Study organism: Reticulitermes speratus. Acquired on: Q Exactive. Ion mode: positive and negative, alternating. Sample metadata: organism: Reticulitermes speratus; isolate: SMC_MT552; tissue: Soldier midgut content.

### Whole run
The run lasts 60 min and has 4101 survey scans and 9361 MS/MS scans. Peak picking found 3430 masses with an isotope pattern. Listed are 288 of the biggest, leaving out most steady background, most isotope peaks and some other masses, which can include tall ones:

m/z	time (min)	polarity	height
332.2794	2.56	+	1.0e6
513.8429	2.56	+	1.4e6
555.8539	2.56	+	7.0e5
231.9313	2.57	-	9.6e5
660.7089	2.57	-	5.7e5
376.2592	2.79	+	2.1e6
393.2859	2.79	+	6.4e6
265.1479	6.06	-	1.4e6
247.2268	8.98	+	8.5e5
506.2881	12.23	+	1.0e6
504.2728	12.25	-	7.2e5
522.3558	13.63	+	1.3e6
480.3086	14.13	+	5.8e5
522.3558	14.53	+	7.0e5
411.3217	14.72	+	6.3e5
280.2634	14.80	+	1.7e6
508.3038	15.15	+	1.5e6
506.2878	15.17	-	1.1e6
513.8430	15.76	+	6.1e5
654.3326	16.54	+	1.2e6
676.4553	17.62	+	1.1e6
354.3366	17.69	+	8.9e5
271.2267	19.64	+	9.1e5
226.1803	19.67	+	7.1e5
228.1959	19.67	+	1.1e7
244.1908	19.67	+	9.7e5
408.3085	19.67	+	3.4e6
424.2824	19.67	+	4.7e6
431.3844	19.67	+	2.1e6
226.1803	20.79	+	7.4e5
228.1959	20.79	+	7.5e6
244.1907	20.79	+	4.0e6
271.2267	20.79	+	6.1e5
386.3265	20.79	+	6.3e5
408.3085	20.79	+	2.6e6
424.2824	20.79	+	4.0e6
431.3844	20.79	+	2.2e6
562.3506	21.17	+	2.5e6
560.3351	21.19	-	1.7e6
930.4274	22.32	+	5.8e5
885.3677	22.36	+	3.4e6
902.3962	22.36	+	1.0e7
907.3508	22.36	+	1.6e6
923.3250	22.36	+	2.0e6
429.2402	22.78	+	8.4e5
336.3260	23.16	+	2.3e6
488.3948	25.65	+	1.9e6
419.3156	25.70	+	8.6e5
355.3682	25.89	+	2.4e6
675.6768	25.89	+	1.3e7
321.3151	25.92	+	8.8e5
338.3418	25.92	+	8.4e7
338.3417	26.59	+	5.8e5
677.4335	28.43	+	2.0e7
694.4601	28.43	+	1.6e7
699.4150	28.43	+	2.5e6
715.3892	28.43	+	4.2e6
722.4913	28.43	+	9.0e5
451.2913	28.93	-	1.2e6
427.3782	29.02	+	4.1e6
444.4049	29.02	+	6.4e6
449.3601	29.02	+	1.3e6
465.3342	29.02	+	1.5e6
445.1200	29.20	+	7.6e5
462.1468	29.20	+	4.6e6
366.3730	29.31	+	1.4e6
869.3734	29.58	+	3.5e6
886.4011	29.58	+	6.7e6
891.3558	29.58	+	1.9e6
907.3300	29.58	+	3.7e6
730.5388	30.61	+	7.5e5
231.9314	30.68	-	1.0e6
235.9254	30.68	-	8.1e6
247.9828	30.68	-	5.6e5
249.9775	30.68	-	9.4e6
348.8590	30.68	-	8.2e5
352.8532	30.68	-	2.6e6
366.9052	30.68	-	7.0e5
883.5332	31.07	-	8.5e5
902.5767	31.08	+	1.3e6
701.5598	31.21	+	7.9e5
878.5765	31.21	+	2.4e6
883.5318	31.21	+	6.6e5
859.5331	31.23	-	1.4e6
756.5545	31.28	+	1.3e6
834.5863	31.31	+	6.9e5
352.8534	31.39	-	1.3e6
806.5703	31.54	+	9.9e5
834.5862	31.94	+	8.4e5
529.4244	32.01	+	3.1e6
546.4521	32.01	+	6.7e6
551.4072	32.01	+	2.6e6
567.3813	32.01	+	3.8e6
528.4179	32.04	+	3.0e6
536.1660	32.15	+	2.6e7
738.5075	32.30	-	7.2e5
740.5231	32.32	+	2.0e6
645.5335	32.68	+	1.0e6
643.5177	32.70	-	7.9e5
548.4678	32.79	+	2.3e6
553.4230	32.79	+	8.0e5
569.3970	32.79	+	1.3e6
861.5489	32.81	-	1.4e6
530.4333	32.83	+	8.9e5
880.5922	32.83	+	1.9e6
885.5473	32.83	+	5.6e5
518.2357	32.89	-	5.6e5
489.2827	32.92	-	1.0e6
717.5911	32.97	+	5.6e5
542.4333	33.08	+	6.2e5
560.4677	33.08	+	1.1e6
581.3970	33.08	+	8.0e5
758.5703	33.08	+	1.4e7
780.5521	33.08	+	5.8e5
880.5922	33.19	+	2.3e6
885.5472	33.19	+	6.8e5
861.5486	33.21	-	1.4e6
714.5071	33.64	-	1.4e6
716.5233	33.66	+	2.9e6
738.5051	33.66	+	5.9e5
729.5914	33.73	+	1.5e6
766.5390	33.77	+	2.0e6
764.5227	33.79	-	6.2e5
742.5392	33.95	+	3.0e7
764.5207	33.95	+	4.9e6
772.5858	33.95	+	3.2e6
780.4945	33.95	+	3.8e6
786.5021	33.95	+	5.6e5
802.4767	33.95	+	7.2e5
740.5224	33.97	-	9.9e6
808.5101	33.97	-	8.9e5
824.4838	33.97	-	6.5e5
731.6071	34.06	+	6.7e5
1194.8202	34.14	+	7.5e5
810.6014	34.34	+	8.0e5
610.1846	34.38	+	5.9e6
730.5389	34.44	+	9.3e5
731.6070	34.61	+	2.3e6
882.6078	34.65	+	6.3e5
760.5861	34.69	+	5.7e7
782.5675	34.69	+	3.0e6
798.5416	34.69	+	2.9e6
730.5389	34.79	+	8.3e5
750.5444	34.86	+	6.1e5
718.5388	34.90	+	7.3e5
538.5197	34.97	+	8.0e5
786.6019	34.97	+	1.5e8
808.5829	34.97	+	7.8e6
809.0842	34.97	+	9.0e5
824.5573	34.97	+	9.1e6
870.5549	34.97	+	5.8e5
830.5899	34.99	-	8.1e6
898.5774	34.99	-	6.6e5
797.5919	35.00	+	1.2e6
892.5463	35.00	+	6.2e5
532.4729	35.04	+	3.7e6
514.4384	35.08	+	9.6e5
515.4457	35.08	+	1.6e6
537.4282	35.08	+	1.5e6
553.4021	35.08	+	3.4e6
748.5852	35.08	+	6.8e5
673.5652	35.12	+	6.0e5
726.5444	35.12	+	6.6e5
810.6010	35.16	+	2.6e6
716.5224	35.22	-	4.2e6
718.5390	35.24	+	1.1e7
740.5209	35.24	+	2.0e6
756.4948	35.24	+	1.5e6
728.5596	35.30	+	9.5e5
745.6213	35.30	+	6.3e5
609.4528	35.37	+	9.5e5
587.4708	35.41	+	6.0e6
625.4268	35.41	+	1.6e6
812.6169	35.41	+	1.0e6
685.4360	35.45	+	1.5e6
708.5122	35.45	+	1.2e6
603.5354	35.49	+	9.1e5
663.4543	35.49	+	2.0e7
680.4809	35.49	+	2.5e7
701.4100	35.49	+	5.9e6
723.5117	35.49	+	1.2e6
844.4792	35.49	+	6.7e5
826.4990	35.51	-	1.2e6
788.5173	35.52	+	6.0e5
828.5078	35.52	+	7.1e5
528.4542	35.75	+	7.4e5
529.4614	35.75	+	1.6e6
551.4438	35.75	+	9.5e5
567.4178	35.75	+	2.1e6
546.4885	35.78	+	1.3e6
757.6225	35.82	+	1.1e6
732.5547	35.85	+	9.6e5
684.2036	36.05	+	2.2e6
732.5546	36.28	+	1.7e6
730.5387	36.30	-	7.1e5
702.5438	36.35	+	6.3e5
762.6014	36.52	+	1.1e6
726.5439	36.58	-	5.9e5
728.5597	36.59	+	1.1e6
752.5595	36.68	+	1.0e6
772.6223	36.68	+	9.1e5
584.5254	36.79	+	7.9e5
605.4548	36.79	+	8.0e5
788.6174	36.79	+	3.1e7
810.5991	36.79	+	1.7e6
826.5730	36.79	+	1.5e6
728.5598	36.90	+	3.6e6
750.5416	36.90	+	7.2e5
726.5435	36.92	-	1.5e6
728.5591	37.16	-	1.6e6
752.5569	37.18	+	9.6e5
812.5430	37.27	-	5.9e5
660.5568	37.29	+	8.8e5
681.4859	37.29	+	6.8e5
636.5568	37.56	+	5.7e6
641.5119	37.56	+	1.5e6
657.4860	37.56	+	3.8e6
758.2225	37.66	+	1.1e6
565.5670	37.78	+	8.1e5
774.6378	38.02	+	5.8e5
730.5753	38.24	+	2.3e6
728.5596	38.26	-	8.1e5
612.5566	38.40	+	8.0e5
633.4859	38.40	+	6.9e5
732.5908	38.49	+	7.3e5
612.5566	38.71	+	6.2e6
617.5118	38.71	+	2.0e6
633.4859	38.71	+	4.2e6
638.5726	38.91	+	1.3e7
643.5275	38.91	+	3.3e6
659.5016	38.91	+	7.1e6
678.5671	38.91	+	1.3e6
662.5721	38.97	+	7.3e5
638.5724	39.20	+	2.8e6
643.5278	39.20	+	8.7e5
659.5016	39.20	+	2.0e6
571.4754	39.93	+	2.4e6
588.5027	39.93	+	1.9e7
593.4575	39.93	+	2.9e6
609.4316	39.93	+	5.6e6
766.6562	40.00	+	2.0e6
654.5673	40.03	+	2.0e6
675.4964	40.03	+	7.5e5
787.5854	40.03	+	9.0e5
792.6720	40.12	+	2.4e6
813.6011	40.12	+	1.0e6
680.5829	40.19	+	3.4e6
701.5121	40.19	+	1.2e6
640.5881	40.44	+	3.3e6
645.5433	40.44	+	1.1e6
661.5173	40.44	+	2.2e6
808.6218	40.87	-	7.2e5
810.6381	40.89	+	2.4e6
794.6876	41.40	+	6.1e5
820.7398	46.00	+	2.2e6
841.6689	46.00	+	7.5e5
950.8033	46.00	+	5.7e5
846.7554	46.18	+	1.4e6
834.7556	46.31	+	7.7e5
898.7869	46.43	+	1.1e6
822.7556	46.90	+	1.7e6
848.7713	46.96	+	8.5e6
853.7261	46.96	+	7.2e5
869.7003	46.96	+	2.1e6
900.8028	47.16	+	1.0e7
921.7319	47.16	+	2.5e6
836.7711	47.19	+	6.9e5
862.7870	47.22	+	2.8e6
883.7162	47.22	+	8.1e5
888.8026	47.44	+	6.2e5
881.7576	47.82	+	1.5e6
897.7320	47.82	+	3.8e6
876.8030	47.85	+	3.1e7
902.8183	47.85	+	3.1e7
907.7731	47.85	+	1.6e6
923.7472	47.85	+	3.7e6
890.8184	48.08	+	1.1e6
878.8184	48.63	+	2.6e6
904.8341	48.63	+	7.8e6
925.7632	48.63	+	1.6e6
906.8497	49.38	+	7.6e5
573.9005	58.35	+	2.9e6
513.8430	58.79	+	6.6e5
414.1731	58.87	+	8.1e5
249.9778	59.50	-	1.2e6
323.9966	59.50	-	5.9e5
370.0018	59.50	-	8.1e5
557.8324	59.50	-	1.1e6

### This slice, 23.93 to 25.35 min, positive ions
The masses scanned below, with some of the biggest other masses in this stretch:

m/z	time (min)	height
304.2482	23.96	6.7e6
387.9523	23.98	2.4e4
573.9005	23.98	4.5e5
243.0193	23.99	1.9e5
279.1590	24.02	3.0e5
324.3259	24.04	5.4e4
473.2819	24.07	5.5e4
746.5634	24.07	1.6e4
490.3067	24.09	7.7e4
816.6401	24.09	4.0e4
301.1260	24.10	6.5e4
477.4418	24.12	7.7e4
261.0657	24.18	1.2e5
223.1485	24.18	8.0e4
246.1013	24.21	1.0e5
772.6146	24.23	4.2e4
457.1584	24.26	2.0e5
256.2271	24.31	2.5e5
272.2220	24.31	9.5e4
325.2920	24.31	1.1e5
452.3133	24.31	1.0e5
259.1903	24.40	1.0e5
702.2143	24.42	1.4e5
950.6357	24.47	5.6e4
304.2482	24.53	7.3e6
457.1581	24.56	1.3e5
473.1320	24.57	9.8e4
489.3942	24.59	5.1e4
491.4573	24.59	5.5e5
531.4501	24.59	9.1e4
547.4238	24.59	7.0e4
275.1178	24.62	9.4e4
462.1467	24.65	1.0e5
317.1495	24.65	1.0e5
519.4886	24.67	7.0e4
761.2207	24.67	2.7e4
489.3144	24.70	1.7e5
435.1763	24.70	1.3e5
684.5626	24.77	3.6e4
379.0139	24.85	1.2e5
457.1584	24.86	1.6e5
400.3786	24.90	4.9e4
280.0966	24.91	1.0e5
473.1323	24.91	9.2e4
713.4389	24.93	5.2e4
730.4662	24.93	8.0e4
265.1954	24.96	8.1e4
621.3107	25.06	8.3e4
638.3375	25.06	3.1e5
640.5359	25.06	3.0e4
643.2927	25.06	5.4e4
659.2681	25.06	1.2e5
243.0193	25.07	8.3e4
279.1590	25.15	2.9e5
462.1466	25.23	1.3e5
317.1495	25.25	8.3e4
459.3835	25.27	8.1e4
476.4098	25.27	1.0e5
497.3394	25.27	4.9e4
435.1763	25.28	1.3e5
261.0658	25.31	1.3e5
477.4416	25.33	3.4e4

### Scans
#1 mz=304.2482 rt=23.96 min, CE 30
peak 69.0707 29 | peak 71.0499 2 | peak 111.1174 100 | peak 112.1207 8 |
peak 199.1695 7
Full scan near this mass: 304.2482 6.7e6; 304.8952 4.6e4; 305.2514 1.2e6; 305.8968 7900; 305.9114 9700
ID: [M+NH4]+ of C16H30O4, probably 2,2,4-Trimethyl-1,3-pentadienol diisobutyrate, CC(C)C(=O)OCC(C)(C)C(OC(=O)C(C)C)C(C)C.
Possible structures for C16H30O4 [M+NH4]+ (probability):
2,2,4-Trimethyl-1,3-pentadienol diisobutyrate, CC(C)C(=O)OCC(C)(C)C(OC(=O)C(C)C)C(C)C 0.87
(3-butanoyloxy-2,2,4-trimethylpentyl) butanoate, CCCC(=O)OCC(C)(C)C(OC(=O)CCC)C(C)C 0.04
none of these 0.09
Fragment ions:
69.0707 C5H9+
111.1174 C8H15+
199.1695 C12H23O2+

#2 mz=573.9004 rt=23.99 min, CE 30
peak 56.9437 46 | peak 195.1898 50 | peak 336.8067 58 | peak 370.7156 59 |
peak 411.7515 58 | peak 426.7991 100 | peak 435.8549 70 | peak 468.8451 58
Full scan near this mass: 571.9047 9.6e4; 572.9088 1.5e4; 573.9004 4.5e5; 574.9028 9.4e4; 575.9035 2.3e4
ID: Reads as inorganic or metal-containing ion.

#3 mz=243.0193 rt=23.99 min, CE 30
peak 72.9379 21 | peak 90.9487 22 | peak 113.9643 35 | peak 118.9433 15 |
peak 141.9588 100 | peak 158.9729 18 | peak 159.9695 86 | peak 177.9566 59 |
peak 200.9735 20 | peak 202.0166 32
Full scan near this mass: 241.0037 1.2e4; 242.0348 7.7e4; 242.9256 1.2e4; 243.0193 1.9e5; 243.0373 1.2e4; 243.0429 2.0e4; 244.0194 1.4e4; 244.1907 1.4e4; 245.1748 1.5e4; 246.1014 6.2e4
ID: Reads as inorganic or metal-containing ion.

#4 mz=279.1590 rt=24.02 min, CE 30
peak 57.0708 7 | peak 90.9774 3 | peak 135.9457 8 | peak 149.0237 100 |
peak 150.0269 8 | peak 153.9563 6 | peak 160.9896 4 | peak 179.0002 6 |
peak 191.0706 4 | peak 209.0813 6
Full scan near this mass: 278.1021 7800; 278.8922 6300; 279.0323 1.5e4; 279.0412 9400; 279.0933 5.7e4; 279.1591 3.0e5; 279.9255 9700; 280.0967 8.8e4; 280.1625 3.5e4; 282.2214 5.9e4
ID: Ion C16H23O4+, likely [M+H]+ of C16H22O4; structure open. A better scan would help confirm this.
Fragment ions:
57.0708 C4H9+
149.0237 C8H5O3+
191.0706 C11H11O3+ (loss of C5H12O)
209.0813 C11H13O4+ (loss of C5H10)

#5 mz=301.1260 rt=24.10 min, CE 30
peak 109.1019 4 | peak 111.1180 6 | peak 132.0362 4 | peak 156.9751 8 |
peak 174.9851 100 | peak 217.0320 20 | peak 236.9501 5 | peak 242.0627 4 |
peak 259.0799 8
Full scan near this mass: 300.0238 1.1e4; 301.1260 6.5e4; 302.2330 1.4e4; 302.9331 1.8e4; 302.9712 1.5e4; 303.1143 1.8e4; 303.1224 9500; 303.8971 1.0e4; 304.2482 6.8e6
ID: Ranked ion formulas (unconfirmed): C12H22NaO7+, score 0.31; C18H21O2S+, score 0.16. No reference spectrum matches.

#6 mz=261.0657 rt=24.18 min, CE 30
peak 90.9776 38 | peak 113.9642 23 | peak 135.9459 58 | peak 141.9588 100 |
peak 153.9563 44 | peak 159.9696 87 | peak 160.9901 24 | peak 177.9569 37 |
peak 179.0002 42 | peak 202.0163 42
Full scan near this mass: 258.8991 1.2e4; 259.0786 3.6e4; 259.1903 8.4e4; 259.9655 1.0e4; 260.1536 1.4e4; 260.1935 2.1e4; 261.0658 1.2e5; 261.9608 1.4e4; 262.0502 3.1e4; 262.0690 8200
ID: Reads as iron adduct ion (FeC9H19NO4+).

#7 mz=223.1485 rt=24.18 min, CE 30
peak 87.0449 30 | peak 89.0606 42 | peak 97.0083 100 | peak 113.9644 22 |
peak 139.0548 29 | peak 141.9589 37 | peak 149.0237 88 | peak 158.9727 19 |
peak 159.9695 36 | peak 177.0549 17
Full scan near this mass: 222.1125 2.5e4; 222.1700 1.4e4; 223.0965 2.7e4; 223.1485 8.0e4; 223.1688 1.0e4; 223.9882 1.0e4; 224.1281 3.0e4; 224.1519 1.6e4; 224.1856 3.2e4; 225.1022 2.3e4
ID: Formula: undetermined. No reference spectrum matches.

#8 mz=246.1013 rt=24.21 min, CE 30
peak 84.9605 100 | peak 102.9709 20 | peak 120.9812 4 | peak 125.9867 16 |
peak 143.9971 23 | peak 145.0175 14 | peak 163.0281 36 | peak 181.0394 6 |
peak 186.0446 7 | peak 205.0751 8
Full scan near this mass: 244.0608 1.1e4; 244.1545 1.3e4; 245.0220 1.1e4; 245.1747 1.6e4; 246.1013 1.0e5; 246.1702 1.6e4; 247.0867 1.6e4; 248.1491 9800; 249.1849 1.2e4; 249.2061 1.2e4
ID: Reads as calcium adduct ion (CaC9H20NO4+).

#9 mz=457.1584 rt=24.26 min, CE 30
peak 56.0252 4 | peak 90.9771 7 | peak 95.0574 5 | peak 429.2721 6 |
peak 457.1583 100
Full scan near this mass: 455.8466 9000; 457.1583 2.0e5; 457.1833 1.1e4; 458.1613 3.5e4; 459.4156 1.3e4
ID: The ion is C21H26N2NaO8+. This ion alone may not settle the call.

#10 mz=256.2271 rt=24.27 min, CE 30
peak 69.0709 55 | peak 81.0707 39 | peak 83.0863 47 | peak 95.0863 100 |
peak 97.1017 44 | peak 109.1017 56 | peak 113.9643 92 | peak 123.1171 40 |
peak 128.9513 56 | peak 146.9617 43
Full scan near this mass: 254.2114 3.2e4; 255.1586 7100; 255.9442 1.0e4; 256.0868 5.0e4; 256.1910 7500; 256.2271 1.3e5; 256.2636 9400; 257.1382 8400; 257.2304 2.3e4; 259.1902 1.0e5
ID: Ion C15H30NO2+, likely [M+NH4]+ of C15H26O2; structure open.
Possible structures for C15H26O2 [M+NH4]+ (probability):
1-oxacyclohexadec-7-en-2-one, O=C1CCCCC=CCCCCCCCCO1 0.07
[(E)-dodec-8-enyl] prop-2-enoate, C=CC(=O)OCCCCCCCC=CCCC 0.04
none of these 0.89
Fragment ions:
69.0709 C5H9+
81.0707 C6H9+
83.0863 C6H11+
95.0863 C7H11+
97.1017 C7H13+
109.1017 C8H13+
123.1171 C9H15+

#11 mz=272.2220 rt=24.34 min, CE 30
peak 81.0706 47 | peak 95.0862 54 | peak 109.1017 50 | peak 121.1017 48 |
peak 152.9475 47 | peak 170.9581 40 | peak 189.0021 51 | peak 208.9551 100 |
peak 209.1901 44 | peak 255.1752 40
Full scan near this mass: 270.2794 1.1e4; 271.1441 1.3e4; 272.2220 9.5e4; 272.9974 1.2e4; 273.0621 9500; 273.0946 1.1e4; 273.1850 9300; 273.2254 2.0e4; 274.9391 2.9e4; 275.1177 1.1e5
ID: Ion C15H30NO3+, likely [M+NH4]+ of C15H26O3; structure open.
Fragment ions:
81.0706 C6H9+
95.0862 C7H11+
109.1017 C8H13+
121.1017 C9H13+
209.1901 C14H25O+ (loss of CH5NO2)

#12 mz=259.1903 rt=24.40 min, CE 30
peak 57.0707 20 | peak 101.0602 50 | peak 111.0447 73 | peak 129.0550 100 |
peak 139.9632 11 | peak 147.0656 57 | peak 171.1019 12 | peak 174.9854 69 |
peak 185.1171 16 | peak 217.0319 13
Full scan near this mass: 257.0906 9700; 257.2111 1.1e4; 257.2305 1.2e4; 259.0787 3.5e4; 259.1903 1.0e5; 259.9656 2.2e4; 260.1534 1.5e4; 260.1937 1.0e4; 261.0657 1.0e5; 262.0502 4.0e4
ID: Tentatively dibutyladipate, CCCCOC(=O)CCCCC(=O)OCCCC (C14H26O4, [M+H]+).
Possible structures for C14H26O4 [M+H]+ (probability):
dibutyladipate, CCCCOC(=O)CCCCC(=O)OCCCC 0.54
Diisobutyl adipate, CC(C)COC(=O)CCCCC(=O)OCC(C)C 0.19
none of these 0.27
Fragment ions:
57.0707 C4H9+
101.0602 C5H9O2+
111.0447 C6H7O2+
129.0550 C6H9O3+
147.0656 C6H11O4+
171.1019 C9H15O3+ (loss of C5H12O)
185.1171 C10H17O3+ (loss of C4H10O)

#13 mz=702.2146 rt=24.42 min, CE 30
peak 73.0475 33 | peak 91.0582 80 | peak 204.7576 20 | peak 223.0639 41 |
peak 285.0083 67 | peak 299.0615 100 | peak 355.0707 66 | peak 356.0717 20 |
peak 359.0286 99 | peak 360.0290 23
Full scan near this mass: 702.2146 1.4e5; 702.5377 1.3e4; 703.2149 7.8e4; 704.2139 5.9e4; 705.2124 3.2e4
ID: Reads as siloxane background ion.

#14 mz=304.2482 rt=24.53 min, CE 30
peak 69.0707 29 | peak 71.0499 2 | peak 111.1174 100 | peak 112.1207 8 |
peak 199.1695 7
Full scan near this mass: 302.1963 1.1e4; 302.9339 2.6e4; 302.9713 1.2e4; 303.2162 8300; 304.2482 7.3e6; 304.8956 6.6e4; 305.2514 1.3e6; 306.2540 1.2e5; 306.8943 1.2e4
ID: [M+NH4]+ of C16H30O4, probably 2,2,4-Trimethyl-1,3-pentadienol diisobutyrate, CC(C)C(=O)OCC(C)(C)C(OC(=O)C(C)C)C(C)C.
Possible structures for C16H30O4 [M+NH4]+ (probability):
2,2,4-Trimethyl-1,3-pentadienol diisobutyrate, CC(C)C(=O)OCC(C)(C)C(OC(=O)C(C)C)C(C)C 0.87
(3-butanoyloxy-2,2,4-trimethylpentyl) butanoate, CCCC(=O)OCC(C)(C)C(OC(=O)CCC)C(C)C 0.04
none of these 0.09
Fragment ions:
69.0707 C5H9+
111.1174 C8H15+
199.1695 C12H23O2+

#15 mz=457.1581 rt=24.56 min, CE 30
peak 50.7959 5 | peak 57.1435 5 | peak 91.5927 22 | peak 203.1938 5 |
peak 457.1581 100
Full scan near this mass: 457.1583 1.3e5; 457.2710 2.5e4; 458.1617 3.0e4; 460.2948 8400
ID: The ion is C21H26N2NaO8+. This ion alone may not settle the call.

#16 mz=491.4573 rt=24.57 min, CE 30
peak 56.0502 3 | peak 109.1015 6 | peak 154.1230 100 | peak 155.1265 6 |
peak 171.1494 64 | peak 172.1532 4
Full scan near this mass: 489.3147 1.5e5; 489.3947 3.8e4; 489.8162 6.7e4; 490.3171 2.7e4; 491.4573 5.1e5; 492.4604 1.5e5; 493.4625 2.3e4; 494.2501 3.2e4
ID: The ion is C31H59N2O2+.
Fragment ions:
109.1015 C8H13+
154.1230 C9H16NO+
171.1494 C9H19N2O+

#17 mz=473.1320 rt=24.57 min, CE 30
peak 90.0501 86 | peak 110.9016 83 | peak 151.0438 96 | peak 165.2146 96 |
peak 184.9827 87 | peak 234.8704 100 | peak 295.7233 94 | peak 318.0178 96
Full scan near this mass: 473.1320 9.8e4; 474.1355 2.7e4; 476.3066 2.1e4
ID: The ion is C21H26KN2O8+. This ion alone may not settle the call. Some main peaks are unassigned, so the spectrum may be mixed.

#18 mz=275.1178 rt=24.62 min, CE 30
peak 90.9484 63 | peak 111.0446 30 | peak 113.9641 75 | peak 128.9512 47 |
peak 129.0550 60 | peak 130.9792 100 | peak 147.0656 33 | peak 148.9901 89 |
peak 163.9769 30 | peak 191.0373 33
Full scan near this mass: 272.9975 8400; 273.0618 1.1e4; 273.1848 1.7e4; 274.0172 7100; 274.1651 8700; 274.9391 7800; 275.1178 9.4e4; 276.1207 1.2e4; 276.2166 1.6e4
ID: Reads as iron adduct ion (FeC11H25NO3+).

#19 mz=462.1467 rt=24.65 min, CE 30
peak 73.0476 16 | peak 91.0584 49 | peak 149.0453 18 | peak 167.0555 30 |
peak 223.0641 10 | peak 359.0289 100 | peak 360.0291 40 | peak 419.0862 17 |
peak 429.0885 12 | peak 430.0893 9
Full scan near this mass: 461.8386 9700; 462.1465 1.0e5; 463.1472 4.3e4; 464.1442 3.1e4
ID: Reads as siloxane background ion.

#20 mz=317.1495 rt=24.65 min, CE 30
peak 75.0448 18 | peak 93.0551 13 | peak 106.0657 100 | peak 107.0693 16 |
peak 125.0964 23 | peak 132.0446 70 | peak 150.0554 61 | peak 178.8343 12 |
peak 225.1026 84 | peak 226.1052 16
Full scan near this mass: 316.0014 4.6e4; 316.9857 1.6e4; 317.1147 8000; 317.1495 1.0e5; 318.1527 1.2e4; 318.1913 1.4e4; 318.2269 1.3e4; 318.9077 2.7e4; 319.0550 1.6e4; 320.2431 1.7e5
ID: Best ion formula, uncertain: C17H21N2O4+. A better scan would help confirm this.
Possible structures for C17H20N2O4 [M+H]+ (probability):
Nc1ccc(Cc2ccc(NC(=O)OCC(O)CO)cc2)cc1 (in silico) 0.13
none of these 0.87
Fragment ions:
75.0448 C3H7O2+
93.0551 C3H9O3+
106.0657 C7H8N+
125.0964 C8H13O+
132.0446 C8H6NO+
150.0554 C8H8NO2+
225.1026 C14H13N2O+ (loss of C3H8O3)

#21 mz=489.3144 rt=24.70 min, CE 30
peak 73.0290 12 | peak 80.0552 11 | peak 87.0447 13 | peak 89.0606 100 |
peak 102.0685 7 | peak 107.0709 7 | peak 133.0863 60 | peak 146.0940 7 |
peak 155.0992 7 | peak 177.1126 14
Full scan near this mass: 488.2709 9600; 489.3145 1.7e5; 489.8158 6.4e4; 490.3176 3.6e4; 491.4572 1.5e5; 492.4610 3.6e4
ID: Formula: undetermined. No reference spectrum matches.

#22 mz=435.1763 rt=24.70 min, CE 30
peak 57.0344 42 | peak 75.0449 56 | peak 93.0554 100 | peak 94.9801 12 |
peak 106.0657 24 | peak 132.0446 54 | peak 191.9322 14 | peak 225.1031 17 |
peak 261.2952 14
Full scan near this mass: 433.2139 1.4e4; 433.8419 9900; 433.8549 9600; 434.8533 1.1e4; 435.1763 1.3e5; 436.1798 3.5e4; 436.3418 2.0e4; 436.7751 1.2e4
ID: Best ion formula, uncertain: C21H27N2O8+.
Possible structures for C21H26N2O8 [M+H]+ (probability):
O=C(Nc1ccc(Cc2ccc(NC(=O)OCC(O)CO)cc2)cc1)OCC(O)CO (in silico) 0.18
none of these 0.82
Fragment ions:
57.0344 C3H5O+
75.0449 C3H7O2+
93.0554 C3H9O3+
106.0657 C7H8N+
132.0446 C8H6NO+
225.1031 C14H13N2O+

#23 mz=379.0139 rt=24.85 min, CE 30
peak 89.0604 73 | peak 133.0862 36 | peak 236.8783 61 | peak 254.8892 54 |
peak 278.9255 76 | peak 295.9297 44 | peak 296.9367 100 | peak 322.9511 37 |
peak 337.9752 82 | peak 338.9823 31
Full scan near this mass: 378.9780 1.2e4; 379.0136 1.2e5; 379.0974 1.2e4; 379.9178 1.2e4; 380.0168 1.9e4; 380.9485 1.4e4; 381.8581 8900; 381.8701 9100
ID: Reads as inorganic or metal-containing ion.

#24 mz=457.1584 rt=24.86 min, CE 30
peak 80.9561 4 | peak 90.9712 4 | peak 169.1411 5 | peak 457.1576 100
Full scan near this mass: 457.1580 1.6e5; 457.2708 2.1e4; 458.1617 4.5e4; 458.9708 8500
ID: The ion is C21H26N2NaO8+. This ion alone may not settle the call.

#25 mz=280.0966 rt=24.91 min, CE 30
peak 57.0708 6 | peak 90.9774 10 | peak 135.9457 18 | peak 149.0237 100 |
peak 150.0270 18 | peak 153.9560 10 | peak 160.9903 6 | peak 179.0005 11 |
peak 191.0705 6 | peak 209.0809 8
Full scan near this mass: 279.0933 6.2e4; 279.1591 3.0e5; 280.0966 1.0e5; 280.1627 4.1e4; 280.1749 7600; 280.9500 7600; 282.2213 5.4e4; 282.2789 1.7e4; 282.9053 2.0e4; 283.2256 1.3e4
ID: Ranked ion formulas (unconfirmed): C17H14NO3+, score 0.12. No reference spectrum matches.

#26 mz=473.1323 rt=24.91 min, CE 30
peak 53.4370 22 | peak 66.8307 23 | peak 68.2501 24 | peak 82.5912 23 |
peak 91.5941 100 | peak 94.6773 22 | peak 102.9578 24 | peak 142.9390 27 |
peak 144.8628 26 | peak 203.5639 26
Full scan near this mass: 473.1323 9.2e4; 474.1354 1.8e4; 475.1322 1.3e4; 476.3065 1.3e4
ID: The ion is C21H26KN2O8+. This ion alone may not settle the call. Some main peaks are unassigned, so the spectrum may be mixed.

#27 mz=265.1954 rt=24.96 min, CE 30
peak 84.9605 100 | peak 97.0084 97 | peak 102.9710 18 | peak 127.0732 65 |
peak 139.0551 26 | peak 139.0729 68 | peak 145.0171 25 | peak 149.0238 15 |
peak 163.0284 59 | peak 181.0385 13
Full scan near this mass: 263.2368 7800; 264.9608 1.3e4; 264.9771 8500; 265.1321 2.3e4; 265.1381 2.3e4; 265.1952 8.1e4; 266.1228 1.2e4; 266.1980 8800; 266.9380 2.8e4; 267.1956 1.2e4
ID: Formula: undetermined. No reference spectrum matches.

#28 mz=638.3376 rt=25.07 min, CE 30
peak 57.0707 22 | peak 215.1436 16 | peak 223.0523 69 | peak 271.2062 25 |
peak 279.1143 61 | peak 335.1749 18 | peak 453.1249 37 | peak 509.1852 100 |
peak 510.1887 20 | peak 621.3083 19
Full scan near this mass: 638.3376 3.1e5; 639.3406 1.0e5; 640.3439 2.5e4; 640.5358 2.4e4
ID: The ion is C33H54NO7P2+.
Fragment ions:
57.0707 C4H9+
215.1436 C15H19O+
223.0523 C11H12O3P+
271.2062 C19H27O+
279.1143 C15H20O3P+
335.1749 C12H33O6P2+
453.1249 C21H27O7P2+

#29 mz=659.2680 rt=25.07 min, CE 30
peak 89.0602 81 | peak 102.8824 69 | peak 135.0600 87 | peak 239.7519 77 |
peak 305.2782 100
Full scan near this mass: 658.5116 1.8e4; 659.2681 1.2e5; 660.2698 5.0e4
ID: Best ion formula, uncertain: C33H50KO7P2+. This ion alone may not settle the call. Some main peaks are unassigned, so the spectrum may be mixed.

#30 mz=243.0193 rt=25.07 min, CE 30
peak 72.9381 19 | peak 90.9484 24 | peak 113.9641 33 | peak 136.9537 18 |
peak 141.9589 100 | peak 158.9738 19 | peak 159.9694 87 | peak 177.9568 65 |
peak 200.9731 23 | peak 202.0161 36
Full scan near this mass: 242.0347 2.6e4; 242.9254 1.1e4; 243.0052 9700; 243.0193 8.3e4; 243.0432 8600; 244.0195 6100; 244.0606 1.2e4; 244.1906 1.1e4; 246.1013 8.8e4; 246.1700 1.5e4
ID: Reads as inorganic or metal-containing ion.

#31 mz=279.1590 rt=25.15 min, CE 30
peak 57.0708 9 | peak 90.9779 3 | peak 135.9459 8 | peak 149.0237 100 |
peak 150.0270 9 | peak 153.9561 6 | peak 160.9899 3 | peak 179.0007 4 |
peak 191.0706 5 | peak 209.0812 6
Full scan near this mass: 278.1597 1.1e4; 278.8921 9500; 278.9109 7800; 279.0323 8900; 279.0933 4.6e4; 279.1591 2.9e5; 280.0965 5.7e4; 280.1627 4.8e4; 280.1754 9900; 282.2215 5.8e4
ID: Ion C16H23O4+, likely [M+H]+ of C16H22O4; structure open. Likely class: Benzene and substituted derivatives. A better scan would help confirm this.
Fragment ions:
57.0708 C4H9+
149.0237 C8H5O3+
191.0706 C11H11O3+ (loss of C5H12O)
209.0812 C11H13O4+ (loss of C5H10)

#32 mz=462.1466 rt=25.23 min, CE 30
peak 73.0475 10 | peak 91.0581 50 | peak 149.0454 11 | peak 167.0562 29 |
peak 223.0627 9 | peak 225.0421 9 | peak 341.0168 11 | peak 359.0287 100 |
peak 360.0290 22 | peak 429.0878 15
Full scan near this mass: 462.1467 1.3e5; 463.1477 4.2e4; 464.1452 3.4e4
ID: Reads as siloxane background ion.

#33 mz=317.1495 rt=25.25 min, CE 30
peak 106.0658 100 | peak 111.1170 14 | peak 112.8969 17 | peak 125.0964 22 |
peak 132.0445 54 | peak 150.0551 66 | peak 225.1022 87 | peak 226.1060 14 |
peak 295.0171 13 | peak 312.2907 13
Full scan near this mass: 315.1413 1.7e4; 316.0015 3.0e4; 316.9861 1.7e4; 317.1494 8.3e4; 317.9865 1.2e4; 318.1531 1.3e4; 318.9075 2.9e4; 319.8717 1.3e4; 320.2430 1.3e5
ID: Ion C17H21N2O4+, likely [M+H]+ of C17H20N2O4; structure open.
Possible structures for C17H20N2O4 [M+H]+ (probability):
Nc1ccc(Cc2ccc(NC(=O)OCC(O)CO)cc2)cc1 (in silico) 0.18
none of these 0.82
Fragment ions:
106.0658 C7H8N+
111.1170 C8H15+
125.0964 C8H13O+
132.0445 C8H6NO+
150.0551 C8H8NO2+
225.1022 C14H13N2O+ (loss of C3H8O3)

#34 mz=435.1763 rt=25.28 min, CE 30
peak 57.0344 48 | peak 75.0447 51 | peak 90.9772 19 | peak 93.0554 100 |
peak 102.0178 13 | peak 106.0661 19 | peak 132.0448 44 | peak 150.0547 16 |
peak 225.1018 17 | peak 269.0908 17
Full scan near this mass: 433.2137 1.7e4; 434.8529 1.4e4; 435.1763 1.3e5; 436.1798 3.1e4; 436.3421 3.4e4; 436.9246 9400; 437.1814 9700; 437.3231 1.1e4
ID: Best ion formula, uncertain: C21H27N2O8+.
Possible structures for C21H26N2O8 [M+H]+ (probability):
O=C(Nc1ccc(Cc2ccc(NC(=O)OCC(O)CO)cc2)cc1)OCC(O)CO (in silico) 0.18
none of these 0.82
Fragment ions:
57.0344 C3H5O+
75.0447 C3H7O2+
93.0554 C3H9O3+
106.0661 C7H8N+
132.0448 C8H6NO+
150.0547 C8H8NO2+
269.0908 C12H15NO6+•

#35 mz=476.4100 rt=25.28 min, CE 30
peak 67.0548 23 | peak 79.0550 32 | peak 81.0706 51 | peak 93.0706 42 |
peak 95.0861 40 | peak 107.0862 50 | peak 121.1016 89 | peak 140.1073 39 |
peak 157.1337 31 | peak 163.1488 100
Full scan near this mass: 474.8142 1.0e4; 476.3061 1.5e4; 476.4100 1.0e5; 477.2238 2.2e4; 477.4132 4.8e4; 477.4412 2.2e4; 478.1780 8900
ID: Best ion formula, uncertain: C30H54NO3+.
Fragment ions:
67.0548 C5H7+
79.0550 C6H7+
81.0706 C6H9+
93.0706 C7H9+
95.0861 C7H11+
107.0862 C8H11+
121.1016 C9H13+
140.1073 C8H14NO+
163.1488 C12H19+

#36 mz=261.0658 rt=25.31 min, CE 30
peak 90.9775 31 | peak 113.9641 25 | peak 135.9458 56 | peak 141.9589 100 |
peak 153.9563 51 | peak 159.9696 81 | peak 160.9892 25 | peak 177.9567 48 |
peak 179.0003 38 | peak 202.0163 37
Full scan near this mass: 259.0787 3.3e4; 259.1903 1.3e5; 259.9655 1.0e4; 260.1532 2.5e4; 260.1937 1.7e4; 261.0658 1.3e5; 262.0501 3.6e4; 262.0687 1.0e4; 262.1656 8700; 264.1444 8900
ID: Reads as iron adduct ion (FeC9H19NO4+).

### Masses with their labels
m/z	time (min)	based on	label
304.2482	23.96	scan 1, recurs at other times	likely 2,2,4-Trimethyl-1,3-pentadienol diisobutyrate, C16H30O4 [M+NH4]+, usually a lab contaminant (perhaps background, or a peak's tail)
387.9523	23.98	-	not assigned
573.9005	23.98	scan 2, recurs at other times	probably an inorganic or metal-containing ion (perhaps background, or a peak's tail)
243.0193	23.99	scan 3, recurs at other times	probably an inorganic or metal-containing ion (perhaps background, or a peak's tail)
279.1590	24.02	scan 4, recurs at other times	probably C16H22O4 [M+H]+ (perhaps background, or a peak's tail)
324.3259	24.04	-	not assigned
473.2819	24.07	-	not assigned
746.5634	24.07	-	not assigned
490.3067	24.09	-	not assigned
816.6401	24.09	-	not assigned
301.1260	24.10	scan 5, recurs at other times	not assigned (perhaps background, or a peak's tail)
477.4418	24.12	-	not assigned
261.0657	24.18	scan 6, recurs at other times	probably an iron adduct ion (perhaps background, or a peak's tail)
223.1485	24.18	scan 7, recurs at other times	not assigned (perhaps background, or a peak's tail)
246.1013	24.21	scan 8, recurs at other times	probably a calcium adduct ion (perhaps background, or a peak's tail)
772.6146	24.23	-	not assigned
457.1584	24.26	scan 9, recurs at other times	probably C21H26N2NaO8+ (perhaps background, or a peak's tail)
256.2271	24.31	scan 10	probably C15H26O2 [M+NH4]+
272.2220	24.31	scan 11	probably C15H26O3 [M+NH4]+
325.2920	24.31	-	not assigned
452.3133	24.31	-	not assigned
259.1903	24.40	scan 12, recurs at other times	tentatively dibutyladipate, C14H26O4 [M+H]+, usually a lab contaminant (perhaps background, or a peak's tail)
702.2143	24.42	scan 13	probably a siloxane background ion
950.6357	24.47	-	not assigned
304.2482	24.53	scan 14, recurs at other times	likely 2,2,4-Trimethyl-1,3-pentadienol diisobutyrate, C16H30O4 [M+NH4]+, usually a lab contaminant (perhaps background, or a peak's tail)
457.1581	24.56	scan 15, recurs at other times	probably C21H26N2NaO8+ (perhaps background, or a peak's tail)
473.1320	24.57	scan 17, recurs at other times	probably C21H26KN2O8+ (the spectrum may be mixed) (perhaps background, or a peak's tail)
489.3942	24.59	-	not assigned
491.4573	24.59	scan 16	C31H59N2O2+
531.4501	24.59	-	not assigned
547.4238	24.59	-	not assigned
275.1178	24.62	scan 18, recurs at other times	probably an iron adduct ion (perhaps background, or a peak's tail)
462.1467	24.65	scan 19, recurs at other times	probably a siloxane background ion (perhaps background, or a peak's tail)
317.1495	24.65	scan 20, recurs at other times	tentatively C17H21N2O4+ (perhaps background, or a peak's tail)
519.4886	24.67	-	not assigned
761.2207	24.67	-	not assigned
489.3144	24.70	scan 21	not assigned
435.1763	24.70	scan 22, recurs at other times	tentatively C21H27N2O8+ (perhaps background, or a peak's tail)
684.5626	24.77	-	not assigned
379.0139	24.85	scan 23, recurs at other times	probably an inorganic or metal-containing ion (perhaps background, or a peak's tail)
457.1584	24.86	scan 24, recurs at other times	probably C21H26N2NaO8+ (perhaps background, or a peak's tail)
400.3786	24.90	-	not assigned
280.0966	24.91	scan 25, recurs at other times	not assigned (perhaps background, or a peak's tail)
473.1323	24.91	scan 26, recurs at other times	probably C21H26KN2O8+ (the spectrum may be mixed) (perhaps background, or a peak's tail)
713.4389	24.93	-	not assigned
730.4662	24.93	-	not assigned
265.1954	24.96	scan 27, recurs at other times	not assigned (perhaps background, or a peak's tail)
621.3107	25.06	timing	probably [M+H]+ of the molecule that gives 638.3375 (C33H50O7P2)
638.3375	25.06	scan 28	C33H54NO7P2+, which with 621.3107 and 643.2927 fits [M+NH4]+ of C33H50O7P2
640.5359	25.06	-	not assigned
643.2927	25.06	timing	probably [M+Na]+ of the molecule that gives 638.3375 (C33H50O7P2)
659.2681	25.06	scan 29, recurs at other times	tentatively C33H50KO7P2+ (the spectrum may be mixed) (perhaps background, or a peak's tail)
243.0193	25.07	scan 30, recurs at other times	probably an inorganic or metal-containing ion (perhaps background, or a peak's tail)
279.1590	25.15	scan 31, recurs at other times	probably C16H22O4 [M+H]+ (perhaps background, or a peak's tail)
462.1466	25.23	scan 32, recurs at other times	probably a siloxane background ion (perhaps background, or a peak's tail)
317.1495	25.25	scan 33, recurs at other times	probably C17H20N2O4 [M+H]+ (perhaps background, or a peak's tail)
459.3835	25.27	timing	probably [M+H]+ of the molecule that gives 476.4098 (tentatively C30H50O3)
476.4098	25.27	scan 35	tentatively C30H54NO3+, which with 459.3835 and 497.3394 fits [M+NH4]+ of C30H50O3
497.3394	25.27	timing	probably [M+K]+ of the molecule that gives 476.4098 (tentatively C30H50O3)
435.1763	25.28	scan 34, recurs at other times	tentatively C21H27N2O8+ (perhaps background, or a peak's tail)
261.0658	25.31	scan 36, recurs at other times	probably an iron adduct ion (perhaps background, or a peak's tail)
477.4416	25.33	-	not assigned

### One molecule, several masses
- At 25.06 min, 3 masses probably come from one molecule, C33H50O7P2: 638.3375 [M+NH4]+, 621.3107 [M+H]+ and 643.2927 [M+Na]+.
- At 25.27 min, 3 masses probably come from one molecule, C30H50O3: 476.4098 [M+NH4]+, 459.3835 [M+H]+ and 497.3394 [M+K]+.